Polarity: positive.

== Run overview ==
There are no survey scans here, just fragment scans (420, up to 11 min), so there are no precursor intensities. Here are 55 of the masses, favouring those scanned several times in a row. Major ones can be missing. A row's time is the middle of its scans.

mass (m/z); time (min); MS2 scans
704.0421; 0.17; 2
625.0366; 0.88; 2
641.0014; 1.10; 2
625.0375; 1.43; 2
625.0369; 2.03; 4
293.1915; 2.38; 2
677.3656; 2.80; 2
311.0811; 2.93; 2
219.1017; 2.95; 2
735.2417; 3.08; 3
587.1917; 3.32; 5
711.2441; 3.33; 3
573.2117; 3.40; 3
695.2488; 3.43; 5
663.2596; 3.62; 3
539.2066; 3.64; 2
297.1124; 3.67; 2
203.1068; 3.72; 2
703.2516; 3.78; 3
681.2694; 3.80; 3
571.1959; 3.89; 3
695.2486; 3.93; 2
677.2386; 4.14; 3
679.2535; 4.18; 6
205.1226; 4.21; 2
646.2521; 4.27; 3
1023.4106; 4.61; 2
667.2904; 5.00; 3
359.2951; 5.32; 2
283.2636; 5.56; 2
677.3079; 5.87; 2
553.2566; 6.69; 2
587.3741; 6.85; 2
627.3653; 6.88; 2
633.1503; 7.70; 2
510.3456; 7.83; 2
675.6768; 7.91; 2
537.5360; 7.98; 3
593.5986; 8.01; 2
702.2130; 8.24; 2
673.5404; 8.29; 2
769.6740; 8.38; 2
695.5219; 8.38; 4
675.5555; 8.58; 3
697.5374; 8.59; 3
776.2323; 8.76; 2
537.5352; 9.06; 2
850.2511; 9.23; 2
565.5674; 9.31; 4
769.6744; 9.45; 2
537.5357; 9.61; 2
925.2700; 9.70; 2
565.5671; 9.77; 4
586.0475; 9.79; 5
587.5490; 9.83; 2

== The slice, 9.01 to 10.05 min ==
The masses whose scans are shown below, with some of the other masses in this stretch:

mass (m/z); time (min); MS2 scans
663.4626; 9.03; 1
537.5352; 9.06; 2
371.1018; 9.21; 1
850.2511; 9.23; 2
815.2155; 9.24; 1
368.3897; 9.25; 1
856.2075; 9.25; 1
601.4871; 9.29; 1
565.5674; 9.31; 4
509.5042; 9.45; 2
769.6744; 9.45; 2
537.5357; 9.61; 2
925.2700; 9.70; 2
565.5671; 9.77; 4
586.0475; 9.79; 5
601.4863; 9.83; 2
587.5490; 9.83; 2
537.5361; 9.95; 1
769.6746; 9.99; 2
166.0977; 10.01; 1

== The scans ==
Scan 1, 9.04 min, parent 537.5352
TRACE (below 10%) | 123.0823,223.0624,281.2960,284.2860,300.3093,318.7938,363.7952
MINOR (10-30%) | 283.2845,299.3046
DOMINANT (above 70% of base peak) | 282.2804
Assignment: Tentatively N-[2-(hexadecanoylamino)ethyl]hexadecanamide, CCCCCCCCCCCCCCCC(=O)NCCNC(=O)CCCCCCCCCCCCCCC or a related isomer (C34H68N2O2, [M+H]+). Class: Fatty Acyls. A better scan would help confirm this.
Annotated peaks: m/z 281.2960 C18H37N2+; m/z 282.2804 C18H36NO+

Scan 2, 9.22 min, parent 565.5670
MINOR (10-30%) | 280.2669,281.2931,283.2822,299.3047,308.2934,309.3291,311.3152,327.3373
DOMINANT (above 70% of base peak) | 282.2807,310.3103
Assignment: Composition C36H73N2O2+; not identified further. A better scan would help confirm this.

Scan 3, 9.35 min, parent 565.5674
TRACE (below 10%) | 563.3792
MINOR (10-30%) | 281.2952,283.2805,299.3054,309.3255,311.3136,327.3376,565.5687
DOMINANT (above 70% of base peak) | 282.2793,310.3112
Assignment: [M+H]+ of C36H72N2O2; probably N-[2-(hexadecanoylamino)ethyl]octadecanamide, CCCCCCCCCCCCCCCCCC(=O)NCCNC(=O)CCCCCCCCCCCCCCC or a near isomer. Class: Fatty Acyls.
Annotated peaks: m/z 281.2952 C18H37N2+; m/z 282.2793 C18H36NO+; m/z 299.3054 C18H39N2O+; m/z 310.3112 C20H40NO+; m/z 327.3376 C20H43N2O+; m/z 565.5687 C36H73N2O2+ (precursor)

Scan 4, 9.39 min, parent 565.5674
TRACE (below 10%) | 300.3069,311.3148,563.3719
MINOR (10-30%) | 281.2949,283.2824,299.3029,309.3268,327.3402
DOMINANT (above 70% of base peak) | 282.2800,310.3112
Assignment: [M+H]+ of C36H72N2O2; probably N-[2-(hexadecanoylamino)ethyl]octadecanamide, CCCCCCCCCCCCCCCCCC(=O)NCCNC(=O)CCCCCCCCCCCCCCC or a near isomer. Class: Fatty Acyls.
Annotated peaks: m/z 281.2949 C18H37N2+; m/z 282.2800 C18H36NO+; m/z 309.3268 C20H41N2+; m/z 310.3112 C20H40NO+

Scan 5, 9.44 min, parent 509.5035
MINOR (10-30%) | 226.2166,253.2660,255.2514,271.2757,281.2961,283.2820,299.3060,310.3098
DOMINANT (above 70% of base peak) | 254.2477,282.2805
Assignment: Tentatively N-[2-(tetradecanoylamino)ethyl]hexadecanamide, CCCCCCCCCCCCCCCC(=O)NCCNC(=O)CCCCCCCCCCCCC or a related isomer (C32H64N2O2, [M+H]+).

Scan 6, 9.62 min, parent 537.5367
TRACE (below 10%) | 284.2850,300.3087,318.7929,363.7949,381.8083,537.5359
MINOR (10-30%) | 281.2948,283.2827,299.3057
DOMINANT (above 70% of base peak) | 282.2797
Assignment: Tentatively N-[2-(hexadecanoylamino)ethyl]hexadecanamide, CCCCCCCCCCCCCCCC(=O)NCCNC(=O)CCCCCCCCCCCCCCC or a related isomer (C34H68N2O2, [M+H]+). Class: Fatty Acyls.
Annotated peaks: m/z 281.2948 C18H37N2+; m/z 282.2797 C18H36NO+; m/z 299.3057 C18H39N2O+; m/z 537.5359 C34H69N2O2+ (precursor)

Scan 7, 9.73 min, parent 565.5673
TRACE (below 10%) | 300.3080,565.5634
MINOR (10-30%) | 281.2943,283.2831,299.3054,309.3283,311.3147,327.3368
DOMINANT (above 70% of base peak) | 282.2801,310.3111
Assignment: [M+H]+ of C36H72N2O2; probably N-[2-(hexadecanoylamino)ethyl]octadecanamide, CCCCCCCCCCCCCCCCCC(=O)NCCNC(=O)CCCCCCCCCCCCCCC or a near isomer. Class: Fatty Acyls.
Annotated peaks: m/z 282.2801 C18H36NO+; m/z 299.3054 C18H39N2O+; m/z 310.3111 C20H40NO+; m/z 327.3368 C20H43N2O+; m/z 565.5634 C36H73N2O2+ (precursor)

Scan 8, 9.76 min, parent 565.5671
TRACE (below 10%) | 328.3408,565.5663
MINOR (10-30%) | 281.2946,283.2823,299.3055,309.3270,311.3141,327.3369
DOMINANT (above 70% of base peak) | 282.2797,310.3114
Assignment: [M+H]+ of C36H72N2O2; probably N-[2-(hexadecanoylamino)ethyl]octadecanamide, CCCCCCCCCCCCCCCCCC(=O)NCCNC(=O)CCCCCCCCCCCCCCC or a near isomer. Class: Fatty Acyls.
Annotated peaks: m/z 281.2946 C18H37N2+; m/z 282.2797 C18H36NO+; m/z 299.3055 C18H39N2O+; m/z 309.3270 C20H41N2+; m/z 310.3114 C20H40NO+; m/z 327.3369 C20H43N2O+; m/z 565.5663 C36H73N2O2+ (precursor)

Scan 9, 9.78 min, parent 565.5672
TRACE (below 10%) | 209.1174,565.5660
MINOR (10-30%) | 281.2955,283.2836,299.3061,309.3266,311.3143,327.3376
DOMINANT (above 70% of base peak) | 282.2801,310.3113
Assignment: [M+H]+ of C36H72N2O2; probably N-[2-(hexadecanoylamino)ethyl]octadecanamide, CCCCCCCCCCCCCCCCCC(=O)NCCNC(=O)CCCCCCCCCCCCCCC or a near isomer.
Annotated peaks: m/z 281.2955 C18H37N2+; m/z 282.2801 C18H36NO+; m/z 299.3061 C18H39N2O+; m/z 309.3266 C20H41N2+; m/z 310.3113 C20H40NO+; m/z 327.3376 C20H43N2O+; m/z 565.5660 C36H73N2O2+ (precursor)

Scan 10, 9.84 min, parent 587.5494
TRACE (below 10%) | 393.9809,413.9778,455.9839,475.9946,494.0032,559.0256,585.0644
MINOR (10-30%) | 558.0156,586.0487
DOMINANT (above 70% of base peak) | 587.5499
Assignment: Appears at about the same time as scan 7, and the two masses fit one molecule, C36H72N2O2, as [M+H]+ there and [M+Na]+ here. That would make the ion C36H72N2NaO2+.

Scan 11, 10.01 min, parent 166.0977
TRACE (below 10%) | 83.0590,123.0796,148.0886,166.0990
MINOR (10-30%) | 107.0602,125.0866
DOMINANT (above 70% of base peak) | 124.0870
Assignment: Likely formula C8H11N3O ([M+H]+, ion C8H12N3O+).
Annotated peaks: m/z 107.0602 C6H7N2+ (loss of C2H5NO); m/z 124.0870 C6H10N3+ (loss of C2H2O); m/z 166.0990 C8H12N3O+ (precursor)

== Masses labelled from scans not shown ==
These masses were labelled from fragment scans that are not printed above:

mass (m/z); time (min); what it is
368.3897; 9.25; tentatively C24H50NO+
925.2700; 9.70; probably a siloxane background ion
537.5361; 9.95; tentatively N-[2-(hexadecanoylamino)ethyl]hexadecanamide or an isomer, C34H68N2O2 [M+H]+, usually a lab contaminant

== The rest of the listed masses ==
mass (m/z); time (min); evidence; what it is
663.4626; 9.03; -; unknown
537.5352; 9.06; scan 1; tentatively N-[2-(hexadecanoylamino)ethyl]hexadecanamide or an isomer, C34H68N2O2 [M+H]+, usually a lab contaminant
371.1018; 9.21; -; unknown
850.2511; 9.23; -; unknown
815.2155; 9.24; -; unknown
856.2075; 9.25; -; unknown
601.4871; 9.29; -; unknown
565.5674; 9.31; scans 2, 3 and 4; likely N-[2-(hexadecanoylamino)ethyl]octadecanamide or an isomer, C36H72N2O2 [M+H]+, usually a lab contaminant
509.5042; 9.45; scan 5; tentatively N-[2-(tetradecanoylamino)ethyl]hexadecanamide or an isomer, C32H64N2O2 [M+H]+, usually a lab contaminant
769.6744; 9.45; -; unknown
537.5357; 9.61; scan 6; tentatively N-[2-(hexadecanoylamino)ethyl]hexadecanamide or an isomer, C34H68N2O2 [M+H]+, usually a lab contaminant
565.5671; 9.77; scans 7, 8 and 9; likely N-[2-(hexadecanoylamino)ethyl]octadecanamide or an isomer, C36H72N2O2 [M+H]+, usually a lab contaminant
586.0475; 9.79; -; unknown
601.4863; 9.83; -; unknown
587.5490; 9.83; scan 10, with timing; probably [M+Na]+ of the molecule that gives 565.5671 (likely N-[2-(hexadecanoylamino)ethyl]octadecanamide or an isomer), usually a lab contaminant
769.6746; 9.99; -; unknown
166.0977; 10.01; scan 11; probably C8H11N3O [M+H]+

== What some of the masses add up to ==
- At 9.77 min, 2 masses probably come from one molecule, likely N-[2-(hexadecanoylamino)ethyl]octadecanamide or an isomer (C36H72N2O2), usually a lab contaminant: 565.5671 [M+H]+ and 587.5490 [M+Na]+.